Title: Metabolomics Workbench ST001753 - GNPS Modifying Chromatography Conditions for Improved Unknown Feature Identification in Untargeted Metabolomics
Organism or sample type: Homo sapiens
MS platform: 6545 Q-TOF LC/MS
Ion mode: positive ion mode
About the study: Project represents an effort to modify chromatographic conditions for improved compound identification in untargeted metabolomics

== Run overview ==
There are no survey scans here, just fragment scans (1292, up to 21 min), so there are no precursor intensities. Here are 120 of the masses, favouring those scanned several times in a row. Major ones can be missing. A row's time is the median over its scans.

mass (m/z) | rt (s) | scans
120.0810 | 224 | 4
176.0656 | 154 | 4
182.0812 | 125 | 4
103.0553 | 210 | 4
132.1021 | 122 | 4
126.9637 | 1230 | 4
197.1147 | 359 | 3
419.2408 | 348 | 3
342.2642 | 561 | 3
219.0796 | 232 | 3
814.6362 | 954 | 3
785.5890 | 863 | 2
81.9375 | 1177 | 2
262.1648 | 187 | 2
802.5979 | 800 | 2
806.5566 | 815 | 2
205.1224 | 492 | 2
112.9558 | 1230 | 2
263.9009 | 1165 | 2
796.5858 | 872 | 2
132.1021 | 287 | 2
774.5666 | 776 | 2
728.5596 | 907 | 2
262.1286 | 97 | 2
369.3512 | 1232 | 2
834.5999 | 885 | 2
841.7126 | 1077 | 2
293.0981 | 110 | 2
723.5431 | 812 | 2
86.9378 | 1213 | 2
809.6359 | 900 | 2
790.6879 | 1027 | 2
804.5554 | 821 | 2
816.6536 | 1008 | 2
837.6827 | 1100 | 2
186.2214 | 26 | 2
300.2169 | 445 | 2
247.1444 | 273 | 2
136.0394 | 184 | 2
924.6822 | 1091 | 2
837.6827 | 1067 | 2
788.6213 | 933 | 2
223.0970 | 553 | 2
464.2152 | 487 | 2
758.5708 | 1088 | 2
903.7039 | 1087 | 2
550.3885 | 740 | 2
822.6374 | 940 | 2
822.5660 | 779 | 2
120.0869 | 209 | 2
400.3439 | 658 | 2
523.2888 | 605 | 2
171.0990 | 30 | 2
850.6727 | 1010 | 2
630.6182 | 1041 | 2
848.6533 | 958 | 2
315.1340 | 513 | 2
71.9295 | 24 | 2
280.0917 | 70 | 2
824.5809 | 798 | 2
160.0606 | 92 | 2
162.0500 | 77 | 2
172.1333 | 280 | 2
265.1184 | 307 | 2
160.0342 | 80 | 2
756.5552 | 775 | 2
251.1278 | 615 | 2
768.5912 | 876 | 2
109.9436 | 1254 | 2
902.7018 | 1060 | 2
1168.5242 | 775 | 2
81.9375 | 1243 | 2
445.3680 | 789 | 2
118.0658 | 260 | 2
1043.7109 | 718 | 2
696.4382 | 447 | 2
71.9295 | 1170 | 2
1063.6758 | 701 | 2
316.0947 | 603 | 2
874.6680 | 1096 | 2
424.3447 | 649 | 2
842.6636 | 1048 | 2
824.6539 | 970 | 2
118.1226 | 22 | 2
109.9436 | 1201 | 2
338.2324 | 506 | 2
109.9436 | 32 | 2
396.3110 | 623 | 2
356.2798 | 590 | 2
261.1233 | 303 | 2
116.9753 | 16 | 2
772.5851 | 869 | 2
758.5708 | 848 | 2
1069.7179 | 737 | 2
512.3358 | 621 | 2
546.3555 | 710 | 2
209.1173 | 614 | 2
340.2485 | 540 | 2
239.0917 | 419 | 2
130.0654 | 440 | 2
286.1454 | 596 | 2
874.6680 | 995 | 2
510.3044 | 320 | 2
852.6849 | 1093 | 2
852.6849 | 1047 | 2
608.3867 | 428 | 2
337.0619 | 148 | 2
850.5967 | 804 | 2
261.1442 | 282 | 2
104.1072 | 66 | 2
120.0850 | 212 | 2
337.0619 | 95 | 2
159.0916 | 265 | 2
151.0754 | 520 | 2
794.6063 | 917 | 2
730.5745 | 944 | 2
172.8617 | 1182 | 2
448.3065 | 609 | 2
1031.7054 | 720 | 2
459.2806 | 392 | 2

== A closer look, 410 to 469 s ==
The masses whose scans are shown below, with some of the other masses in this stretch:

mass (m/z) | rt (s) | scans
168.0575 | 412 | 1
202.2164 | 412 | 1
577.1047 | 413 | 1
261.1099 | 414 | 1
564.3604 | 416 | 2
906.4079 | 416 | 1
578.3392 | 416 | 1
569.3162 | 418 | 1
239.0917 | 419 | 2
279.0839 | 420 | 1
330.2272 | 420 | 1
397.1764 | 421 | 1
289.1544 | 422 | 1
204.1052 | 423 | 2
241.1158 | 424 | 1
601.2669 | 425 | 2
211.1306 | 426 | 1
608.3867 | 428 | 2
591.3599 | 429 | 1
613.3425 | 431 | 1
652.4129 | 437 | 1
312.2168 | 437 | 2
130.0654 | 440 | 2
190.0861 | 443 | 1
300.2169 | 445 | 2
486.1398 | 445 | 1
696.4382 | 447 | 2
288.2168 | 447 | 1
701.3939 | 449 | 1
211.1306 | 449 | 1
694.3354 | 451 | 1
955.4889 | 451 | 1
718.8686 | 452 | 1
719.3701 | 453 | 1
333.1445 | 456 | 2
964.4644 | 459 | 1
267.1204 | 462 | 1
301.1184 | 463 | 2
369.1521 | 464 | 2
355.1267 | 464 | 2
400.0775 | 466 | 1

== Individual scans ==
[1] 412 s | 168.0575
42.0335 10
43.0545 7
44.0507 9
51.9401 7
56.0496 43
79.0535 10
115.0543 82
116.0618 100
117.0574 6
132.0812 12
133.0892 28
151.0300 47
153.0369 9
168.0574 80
C9H11ClN+; most likely C9H10ClN as [M+H]+. No structure assigned. (p = 0.72).
Assigned peaks: 42.0335 C2H4N+; 43.0545 C3H7+; 56.0496 C3H6N+; 79.0535 C6H7+ (loss of C3H4ClN); 116.0618 C9H8+•; 132.0812 C9H10N+ (loss of HCl); 133.0892 C9H11N+•; 151.0300 C9H8Cl+ (loss of NH3); 168.0574 precursor

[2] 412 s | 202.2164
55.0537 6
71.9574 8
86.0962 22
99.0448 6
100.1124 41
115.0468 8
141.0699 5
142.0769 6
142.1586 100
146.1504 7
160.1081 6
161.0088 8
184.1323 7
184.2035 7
C12H28NO+; most likely C12H27NO as [M+H]+. No structure assigned. (p = 0.89).
Assigned peaks: 55.0537 C4H7+; 86.0962 C5H12N+; 100.1124 C6H14N+; 142.1586 C9H20N+ (loss of C3H8O)

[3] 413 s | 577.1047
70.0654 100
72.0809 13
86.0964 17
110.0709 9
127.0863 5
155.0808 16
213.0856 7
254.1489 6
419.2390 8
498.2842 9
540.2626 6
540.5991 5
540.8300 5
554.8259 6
By mass alone: 110.0709 C5H8N3+, 86.0964 C5H12N+, 72.0809 C4H10N+, 70.0654 C4H8N+. Often a marker: 86.0964 (leucine or isoleucine immonium), 70.0654 (proline immonium); isomers are possible. Formula: undetermined. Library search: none.

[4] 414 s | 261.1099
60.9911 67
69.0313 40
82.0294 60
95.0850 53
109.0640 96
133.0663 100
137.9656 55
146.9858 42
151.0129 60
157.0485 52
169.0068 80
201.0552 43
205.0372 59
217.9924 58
By mass alone: 95.0850 C7H11+, 82.0294 C4H4NO+. Formula: undetermined. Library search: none.

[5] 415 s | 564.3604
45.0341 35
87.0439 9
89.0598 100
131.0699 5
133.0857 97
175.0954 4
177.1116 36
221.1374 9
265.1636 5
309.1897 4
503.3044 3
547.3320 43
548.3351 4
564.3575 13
C24H50O13, seen as [M+NH4]+. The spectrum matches dodecaethylene glycol, C(COCCOCCOCCOCCOCCO)OCCOCCOCCOCCOCCOCCO (MSI level 2).
Assigned peaks: 87.0439 C4H7O2+; 89.0598 C4H9O2+ (piece *CCOCCO); 131.0699 C6H11O3+; 133.0857 C6H13O3+ (piece *CCOCCOCCO); 175.0954 C8H15O4+; 177.1116 C8H17O4+ (piece *CCOCCOCCOCCO); 221.1374 C10H21O5+ (piece *CCOCCOCCOCCOCCO); 265.1636 C12H25O6+ (piece *CCOCCOCCOCCOCCOCCO); 309.1897 C14H29O7+ (piece *CCOCCOCCOCCOCCOCCOCCO); 503.3044 C22H47O12+ (piece *OCCOCCOCCOCCOCCOCCOCCOCCOCCOCCOCCO); 547.3320 C24H51O13+ (loss of NH3); 564.3575 precursor

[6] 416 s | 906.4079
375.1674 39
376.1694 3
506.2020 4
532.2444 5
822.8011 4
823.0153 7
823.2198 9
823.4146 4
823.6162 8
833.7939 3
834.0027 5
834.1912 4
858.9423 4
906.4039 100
Best ion formula, uncertain: C37H64N9O13S2+. (p = 0.63).
Structure candidates for C37H63N9O13S2 [M+H]+, most likely first: CSCCC(NC(=O)C(CCC(N)=O)NC(=O)C1CCCN1C(=O)C(CCSC)NC(=O)C(CC(=O)O)NC(=O)C(NC(=O)C(CC(C)C)NC(=O)C(C)N)C(C)O)C(=O)O (0.23); other (0.77)
Assigned peaks: 823.4146 C37H59N8O13+; 906.4039 precursor

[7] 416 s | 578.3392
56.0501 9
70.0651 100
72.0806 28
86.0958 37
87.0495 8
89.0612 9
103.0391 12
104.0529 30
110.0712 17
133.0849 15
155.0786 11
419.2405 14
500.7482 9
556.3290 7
By mass alone: 103.0391 C4H7O3+, 86.0958 C5H12N+, 72.0806 C4H10N+, 70.0651 C4H8N+, 56.0501 C3H6N+. Often a marker: 86.0958 (leucine or isoleucine immonium), 70.0651 (proline immonium); isomers are possible. Formula: undetermined. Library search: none.

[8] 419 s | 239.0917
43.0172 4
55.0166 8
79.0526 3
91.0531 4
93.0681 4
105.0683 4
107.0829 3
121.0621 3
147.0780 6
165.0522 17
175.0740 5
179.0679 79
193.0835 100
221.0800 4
Formula candidates: C6H16N4O4P+, score 0.16. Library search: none.

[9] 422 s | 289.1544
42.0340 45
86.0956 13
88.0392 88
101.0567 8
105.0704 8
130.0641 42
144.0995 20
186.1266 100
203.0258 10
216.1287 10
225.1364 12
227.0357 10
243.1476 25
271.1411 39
C16H21N2O3+; most likely C16H20N2O3 as [M+H]+. No structure assigned. (p = 0.92).
Structure candidates for C16H20N2O3 [M+H]+, most likely first: CC(C)CC(NCC(=O)c1c[nH]c2ccccc12)C(=O)O (in silico) (0.17); other (0.83)
Assigned peaks: 42.0340 C2H4N+; 86.0956 C5H12N+; 88.0392 C3H6NO2+; 105.0704 C8H9+; 130.0641 C9H8N+; 186.1266 C13H16N+; 225.1364 C12H19NO3+•; 243.1476 C15H19N2O+ (loss of CH2O2)

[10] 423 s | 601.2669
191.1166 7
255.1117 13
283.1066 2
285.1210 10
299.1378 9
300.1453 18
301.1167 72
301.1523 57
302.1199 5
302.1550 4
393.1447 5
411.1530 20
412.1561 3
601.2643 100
C33H37N4O7+; most likely C33H36N4O7 as [M+H]+. No structure assigned. (p = 0.94).
Assigned peaks: 191.1166 C11H15N2O+; 255.1117 C15H15N2O2+; 285.1210 C13H19NO6+•; 299.1378 C17H19N2O3+; 300.1453 C14H22NO6+; 301.1167 C16H17N2O4+; 393.1447 C22H21N2O5+; 411.1530 C22H23N2O6+; 601.2643 precursor

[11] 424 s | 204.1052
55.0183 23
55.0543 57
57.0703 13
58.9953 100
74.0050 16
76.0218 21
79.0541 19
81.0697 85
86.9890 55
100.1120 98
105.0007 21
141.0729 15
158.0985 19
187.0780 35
C9H18NO2S+; most likely C9H17NO2S as [M+H]+. No structure assigned. (p = 0.97).
Structure candidates for C9H17NO2S [M+H]+, most likely first: 2-pentyl-1,3-thiazolidine-4-carboxylic acid, CCCCCC1NC(C(=O)O)CS1 (0.27); 2-pentan-2-yl-1,3-thiazolidine-4-carboxylic acid, CCCC(C)C1NC(C(=O)O)CS1 (0.12); CC(C)CCC1NC(C(=O)O)CS1 (in silico) (0.04); CCC(C)CC1NC(C(=O)O)CS1 (in silico) (0.03); other (0.54)
Assigned peaks: 55.0183 C3H3O+; 55.0543 C4H7+; 57.0703 C4H9+; 58.9953 C2H3S+; 74.0050 C2H4NS+; 76.0218 C2H6NS+; 79.0541 C6H7+; 81.0697 C6H9+; 86.9890 C3H3OS+; 100.1120 C6H14N+; 105.0007 C3H5O2S+ (loss of C6H13N); 141.0729 C8H13S+ (loss of CH5NO2); 187.0780 C9H15O2S+ (loss of NH3)

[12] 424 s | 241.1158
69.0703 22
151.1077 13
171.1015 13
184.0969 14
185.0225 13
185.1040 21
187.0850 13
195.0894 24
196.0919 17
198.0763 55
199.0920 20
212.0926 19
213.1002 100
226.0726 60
By mass alone: 69.0703 C5H9+. Formula: undetermined. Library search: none.

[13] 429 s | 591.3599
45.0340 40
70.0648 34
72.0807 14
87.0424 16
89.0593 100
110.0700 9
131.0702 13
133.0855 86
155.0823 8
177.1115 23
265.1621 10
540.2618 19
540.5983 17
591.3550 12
By mass alone: 89.0593 C4H9O2+, 72.0807 C4H10N+, 70.0648 C4H8N+, 45.0340 C2H5O+. Often a marker: 89.0593 (polyethylene glycol unit), 70.0648 (proline immonium); isomers are possible. Formula: undetermined. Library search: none.

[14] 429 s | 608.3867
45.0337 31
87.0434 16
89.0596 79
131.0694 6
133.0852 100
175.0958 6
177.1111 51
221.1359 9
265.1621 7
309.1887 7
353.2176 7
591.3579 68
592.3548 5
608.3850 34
C26H54O14, [M+NH4]+: HO-PEG13-OH or an isomer (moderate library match). OCCOCCOCCOCCOCCOCCOCCOCCOCCOCCOCCOCCOCCO.
Assigned peaks: 87.0434 C4H7O2+; 89.0596 C4H9O2+; 133.0852 C6H13O3+; 177.1111 C8H17O4+; 592.3548 C25H54NO14+ (loss of CH4); 608.3850 precursor

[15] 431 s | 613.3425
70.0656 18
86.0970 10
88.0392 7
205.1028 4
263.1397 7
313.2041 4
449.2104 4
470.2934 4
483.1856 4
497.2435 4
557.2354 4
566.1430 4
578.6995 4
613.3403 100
Appears at about the same time as scan 14, and the two masses fit one molecule, C26H54O14, as [M+NH4]+ there and [M+Na]+ here. Going by this scan only: By mass alone: 88.0392 C3H6NO2+, 86.0970 C5H12N+, 70.0656 C4H8N+. Often a marker: 86.0970 (leucine or isoleucine immonium), 70.0656 (proline immonium); isomers are possible. Formula: undetermined. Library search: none.

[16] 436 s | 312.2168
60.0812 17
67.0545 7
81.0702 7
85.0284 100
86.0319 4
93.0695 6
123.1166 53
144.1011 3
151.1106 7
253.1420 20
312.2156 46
Fragments are those of a acylcarnitine. Mass fits CAR 10:2, C17H29NO4, as [M+H]+. The chain is known only by its carbons and double bonds.
Assigned peaks: 60.0812 C3H10N+; 67.0545 C5H7+; 81.0702 C6H9+; 85.0284 C4H5O2+; 93.0695 C7H9+; 123.1166 C9H15+; 151.1106 C10H15O+; 253.1420 C14H21O4+ (loss of C3H9N); 312.2156 precursor

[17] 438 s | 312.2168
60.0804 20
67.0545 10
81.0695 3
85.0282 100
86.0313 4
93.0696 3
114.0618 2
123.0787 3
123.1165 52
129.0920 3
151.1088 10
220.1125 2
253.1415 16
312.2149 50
[M+H]+ of CAR 10:2, C17H29NO4 (rule-based lipid annotation).
Assigned peaks: 60.0804 C3H10N+; 67.0545 C5H7+; 85.0282 C4H5O2+; 123.1165 C9H15+; 253.1415 C14H21O4+ (loss of C3H9N); 312.2149 precursor

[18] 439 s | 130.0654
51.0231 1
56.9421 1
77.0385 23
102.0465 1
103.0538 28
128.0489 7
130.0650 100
Composition C9H8N+; not identified further. Possibly formed in the source. (p = 1.00).
Assigned peaks: 77.0385 C6H5+ (loss of C3H3N); 103.0538 C8H7+ (loss of HCN); 130.0650 precursor

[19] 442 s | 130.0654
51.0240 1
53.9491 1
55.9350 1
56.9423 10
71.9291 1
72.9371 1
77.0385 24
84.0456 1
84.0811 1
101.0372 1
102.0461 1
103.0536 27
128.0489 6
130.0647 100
Composition C9H8N+; not identified further. Possibly formed in the source. (p = 1.00).
Assigned peaks: 77.0385 C6H5+ (loss of C3H3N); 103.0536 C8H7+ (loss of HCN); 130.0647 precursor

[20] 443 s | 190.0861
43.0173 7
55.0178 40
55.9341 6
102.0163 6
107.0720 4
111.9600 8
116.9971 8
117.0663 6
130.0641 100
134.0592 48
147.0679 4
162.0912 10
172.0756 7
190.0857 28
C11H12NO2+; most likely C11H11NO2 as [M+H]+. No structure assigned. (p = 0.90).
Structure candidates for C11H11NO2 [M+H]+, most likely first: Indole-3-propionic acid, O=C(O)CCc1c[nH]c2ccccc12 (0.50); other (0.50)
Assigned peaks: 43.0173 C2H3O+; 55.0178 C3H3O+; 130.0641 C9H8N+ (loss of C2H4O2); 134.0592 C8H8NO+ (loss of C3H4O); 162.0912 C10H12NO+ (loss of CO); 172.0756 C11H10NO+ (loss of H2O); 190.0857 precursor

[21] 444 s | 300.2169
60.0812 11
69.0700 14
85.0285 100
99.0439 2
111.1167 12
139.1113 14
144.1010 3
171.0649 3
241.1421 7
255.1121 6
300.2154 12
Level 3: CAR 9:1 | C16H29NO4 | [M+H]+.
Assigned peaks: 60.0812 C3H10N+; 69.0700 C5H9+; 85.0285 C4H5O2+; 111.1167 C8H15+; 139.1113 C9H15O+; 241.1421 C13H21O4+ (loss of C3H9N); 300.2154 precursor

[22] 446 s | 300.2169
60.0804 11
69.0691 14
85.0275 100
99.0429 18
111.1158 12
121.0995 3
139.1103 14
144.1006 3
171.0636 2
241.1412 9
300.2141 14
acylcarnitine; CAR 9:1; C16H29NO4; [M+H]+.
Assigned peaks: 60.0804 C3H10N+; 69.0691 C5H9+; 85.0275 C4H5O2+; 111.1158 C8H15+; 300.2141 precursor

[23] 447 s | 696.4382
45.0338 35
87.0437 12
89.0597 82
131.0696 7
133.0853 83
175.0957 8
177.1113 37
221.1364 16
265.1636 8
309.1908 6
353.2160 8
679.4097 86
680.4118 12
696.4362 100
[M+NH4]+ of C30H62O16, probably HO-PEG15-OH, OCCOCCOCCOCCOCCOCCOCCOCCOCCOCCOCCOCCOCCOCCOCCO. (p = 0.74). Class: Organooxygen compounds.
Structure candidates for C30H62O16 [M+NH4]+, most likely first: HO-PEG15-OH, OCCOCCOCCOCCOCCOCCOCCOCCOCCOCCOCCOCCOCCOCCOCCO (0.74); other (0.26)
Assigned peaks: 45.0338 C2H5O+; 87.0437 C4H7O2+; 89.0597 C4H9O2+ (piece *CCOCCO); 131.0696 C6H11O3+; 133.0853 C6H13O3+ (piece *CCOCCOCCO); 175.0957 C8H15O4+; 177.1113 C8H17O4+ (piece *CCOCCOCCOCCO); 265.1636 C12H25O6+ (piece *CCOCCOCCOCCOCCOCCO); 309.1908 C14H29O7+ (piece *CCOCCOCCOCCOCCOCCOCCO); 353.2160 C16H33O8+ (piece *CCOCCOCCOCCOCCOCCOCCOCCO); 679.4097 C30H63O16+ (loss of NH3); 696.4362 precursor

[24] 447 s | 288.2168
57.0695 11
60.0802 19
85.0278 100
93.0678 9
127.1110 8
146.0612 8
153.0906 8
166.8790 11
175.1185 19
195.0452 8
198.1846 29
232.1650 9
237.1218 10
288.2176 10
Composition C15H30NO4+; not identified further. (p = 1.00).
Assigned peaks: 57.0695 C4H9+; 60.0802 C3H10N+; 85.0278 C4H5O2+; 127.1110 C8H15O+; 153.0906 C9H13O2+; 198.1846 C12H24NO+ (loss of C3H6O3); 288.2176 precursor

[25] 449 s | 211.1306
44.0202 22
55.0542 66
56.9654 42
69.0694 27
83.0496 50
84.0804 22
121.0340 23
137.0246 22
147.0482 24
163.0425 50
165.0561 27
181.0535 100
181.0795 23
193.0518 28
By mass alone: 69.0694 C5H9+, 55.0542 C4H7+. Formula: undetermined. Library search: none.

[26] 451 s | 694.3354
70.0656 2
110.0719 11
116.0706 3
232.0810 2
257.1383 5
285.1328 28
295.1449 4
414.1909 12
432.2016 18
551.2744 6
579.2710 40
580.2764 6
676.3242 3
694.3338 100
C38H44N7O6+; most likely C38H43N7O6 as [M+H]+. No structure assigned. (p = 0.99).
Assigned peaks: 70.0656 C4H8N+; 110.0719 C5H8N3+; 116.0706 C5H10NO2+; 232.0810 C9H14NO6+; 295.1449 C18H19N2O2+; 432.2016 C24H26N5O3+; 551.2744 C32H35N6O3+; 676.3242 C38H42N7O5+ (loss of H2O); 694.3338 precursor

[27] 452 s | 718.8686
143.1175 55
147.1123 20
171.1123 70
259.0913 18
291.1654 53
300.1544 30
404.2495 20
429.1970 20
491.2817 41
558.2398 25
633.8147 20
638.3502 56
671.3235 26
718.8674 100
By mass alone: 147.1123 C6H15N2O2+. Formula: undetermined. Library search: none.

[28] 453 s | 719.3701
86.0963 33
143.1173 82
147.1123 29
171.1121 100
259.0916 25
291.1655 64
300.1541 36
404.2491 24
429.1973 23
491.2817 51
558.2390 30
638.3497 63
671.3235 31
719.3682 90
By mass alone: 147.1123 C6H15N2O2+, 86.0963 C5H12N+. Often a marker: 86.0963 (leucine or isoleucine immonium); isomers are possible. Formula: undetermined. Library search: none.

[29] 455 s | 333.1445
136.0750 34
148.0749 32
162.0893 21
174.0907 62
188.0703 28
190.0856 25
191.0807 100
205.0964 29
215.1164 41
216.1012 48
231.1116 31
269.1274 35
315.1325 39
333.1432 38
C17H21N2O5+; most likely C17H20N2O5 as [M+H]+. No structure assigned. (p = 0.87).
Assigned peaks: 136.0750 C8H10NO+; 148.0749 C9H10NO+; 174.0907 C11H12NO+; 188.0703 C11H10NO2+; 190.0856 C11H12NO2+; 191.0807 C10H11N2O2+; 205.0964 C11H13N2O2+; 215.1164 C13H15N2O+; 216.1012 C13H14NO2+; 231.1116 C13H15N2O2+; 269.1274 C16H17N2O2+ (loss of CH2O2 + H2O); 315.1325 C17H19N2O4+ (loss of H2O); 333.1432 precursor

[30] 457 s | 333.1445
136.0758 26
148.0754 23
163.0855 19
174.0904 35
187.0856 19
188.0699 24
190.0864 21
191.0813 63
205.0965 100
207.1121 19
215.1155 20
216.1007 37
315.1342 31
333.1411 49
C17H21N2O5+; most likely C17H20N2O5 as [M+H]+. No structure assigned. This scan alone may not settle the call. (p = 0.81).
Assigned peaks: 136.0758 C8H10NO+; 148.0754 C9H10NO+; 163.0855 C9H11N2O+; 174.0904 C11H12NO+; 187.0856 C11H11N2O+; 188.0699 C11H10NO2+; 190.0864 C11H12NO2+; 191.0813 C10H11N2O2+; 205.0965 C11H13N2O2+; 207.1121 C11H15N2O2+; 216.1007 C13H14NO2+; 315.1342 C17H19N2O4+ (loss of H2O); 333.1411 precursor

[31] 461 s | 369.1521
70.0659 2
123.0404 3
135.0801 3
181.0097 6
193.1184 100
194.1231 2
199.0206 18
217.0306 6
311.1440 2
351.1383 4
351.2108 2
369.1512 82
C16H26NaO8+; most likely C16H26O8 as [M+Na]+. No structure assigned. (p = 0.91).
Assigned peaks: 181.0097 C6H6NaO5+; 193.1184 C10H18NaO2+; 199.0206 C6H8NaO6+; 217.0306 C6H10NaO7+; 369.1512 precursor

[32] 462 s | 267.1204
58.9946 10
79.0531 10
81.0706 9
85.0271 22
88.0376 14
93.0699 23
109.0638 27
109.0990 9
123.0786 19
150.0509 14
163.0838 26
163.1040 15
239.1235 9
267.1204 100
By mass alone: 93.0699 C7H9+, 81.0706 C6H9+. Formula: undetermined. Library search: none.

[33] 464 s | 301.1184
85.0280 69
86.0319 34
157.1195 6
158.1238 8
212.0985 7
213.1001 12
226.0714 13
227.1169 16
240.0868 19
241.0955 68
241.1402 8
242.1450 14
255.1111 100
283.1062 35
C16H17N2O4+; most likely C16H16N2O4 as [M+H]+. No structure assigned. (p = 0.71).
Assigned peaks: 85.0280 C4H5O2+; 227.1169 C14H15N2O+ (loss of C2H2O3); 241.0955 C14H13N2O2+ (loss of C2H4O2); 255.1111 C15H15N2O2+ (loss of CH2O2); 283.1062 C16H15N2O3+ (loss of H2O)

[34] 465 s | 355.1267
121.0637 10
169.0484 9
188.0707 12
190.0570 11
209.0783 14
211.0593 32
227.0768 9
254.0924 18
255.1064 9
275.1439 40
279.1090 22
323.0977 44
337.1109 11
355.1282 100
Formula: undetermined. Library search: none.

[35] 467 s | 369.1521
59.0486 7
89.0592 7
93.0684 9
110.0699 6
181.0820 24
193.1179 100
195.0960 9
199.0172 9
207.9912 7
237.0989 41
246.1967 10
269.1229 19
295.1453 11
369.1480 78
Losses from the precursor: C6H8O6 to 193.1179. By mass alone: 89.0592 C4H9O2+, 59.0486 C3H7O+. Formula: undetermined. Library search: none.

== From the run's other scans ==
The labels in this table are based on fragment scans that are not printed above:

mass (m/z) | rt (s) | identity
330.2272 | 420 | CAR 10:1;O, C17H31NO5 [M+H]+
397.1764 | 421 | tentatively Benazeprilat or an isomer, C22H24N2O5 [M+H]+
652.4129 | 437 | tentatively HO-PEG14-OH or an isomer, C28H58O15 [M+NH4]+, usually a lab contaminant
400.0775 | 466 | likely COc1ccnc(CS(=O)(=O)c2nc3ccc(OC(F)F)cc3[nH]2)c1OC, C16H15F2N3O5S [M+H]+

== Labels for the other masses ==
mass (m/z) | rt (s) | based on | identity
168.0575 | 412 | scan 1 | probably C9H10ClN [M+H]+
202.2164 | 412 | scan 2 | probably C12H27NO [M+H]+
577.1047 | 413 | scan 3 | not assigned
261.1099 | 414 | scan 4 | not assigned
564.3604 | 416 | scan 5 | putatively dodecaethylene glycol, C24H50O13 [M+NH4]+, usually a lab contaminant
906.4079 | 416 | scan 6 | tentatively C37H64N9O13S2+
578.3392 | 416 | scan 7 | not assigned
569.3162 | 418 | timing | probably [M+Na]+ of the molecule that gives 564.3604 (putatively dodecaethylene glycol), usually a lab contaminant
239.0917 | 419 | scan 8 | not assigned
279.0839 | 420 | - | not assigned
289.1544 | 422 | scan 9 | probably C16H20N2O3 [M+H]+
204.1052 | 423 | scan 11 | probably C9H17NO2S [M+H]+
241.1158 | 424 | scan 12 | not assigned
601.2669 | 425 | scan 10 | probably C33H36N4O7 [M+H]+
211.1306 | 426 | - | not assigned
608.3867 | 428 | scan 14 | tentatively HO-PEG13-OH or an isomer, C26H54O14 [M+NH4]+, usually a lab contaminant
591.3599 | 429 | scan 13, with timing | probably [M+H]+ of the molecule that gives 608.3867 (tentatively HO-PEG13-OH or an isomer), usually a lab contaminant
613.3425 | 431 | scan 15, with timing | probably [M+Na]+ of the molecule that gives 608.3867 (tentatively HO-PEG13-OH or an isomer), usually a lab contaminant
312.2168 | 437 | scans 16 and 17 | CAR 10:2, C17H29NO4 [M+H]+
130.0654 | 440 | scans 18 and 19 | C9H8N+
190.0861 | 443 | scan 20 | probably C11H11NO2 [M+H]+
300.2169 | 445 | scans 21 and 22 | CAR 9:1, C16H29NO4 [M+H]+
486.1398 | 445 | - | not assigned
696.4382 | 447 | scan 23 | likely HO-PEG15-OH, C30H62O16 [M+NH4]+, usually a lab contaminant
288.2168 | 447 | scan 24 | C15H30NO4+
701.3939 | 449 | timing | probably [M+Na]+ of the molecule that gives 696.4382 (likely HO-PEG15-OH), usually a lab contaminant
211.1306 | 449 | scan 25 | not assigned
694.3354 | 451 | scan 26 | probably C38H43N7O6 [M+H]+
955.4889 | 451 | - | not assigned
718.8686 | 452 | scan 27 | not assigned
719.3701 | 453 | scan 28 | not assigned
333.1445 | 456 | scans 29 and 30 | probably C17H20N2O5 [M+H]+
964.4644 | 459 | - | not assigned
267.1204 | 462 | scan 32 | not assigned
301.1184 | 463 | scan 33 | probably C16H16N2O4 [M+H]+
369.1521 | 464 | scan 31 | probably C16H26O8 [M+Na]+
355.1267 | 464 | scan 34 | not assigned

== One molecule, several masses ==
- At 416 s, 2 masses probably come from one molecule, putatively dodecaethylene glycol (C24H50O13), usually a lab contaminant: 564.3604 [M+NH4]+ and 569.3162 [M+Na]+.
- At 428 s, 3 masses probably come from one molecule, tentatively HO-PEG13-OH or an isomer (C26H54O14), usually a lab contaminant: 608.3867 [M+NH4]+, 591.3599 [M+H]+ and 613.3425 [M+Na]+.
- At 447 s, 2 masses probably come from one molecule, likely HO-PEG15-OH (C30H62O16), usually a lab contaminant: 696.4382 [M+NH4]+ and 701.3939 [M+Na]+.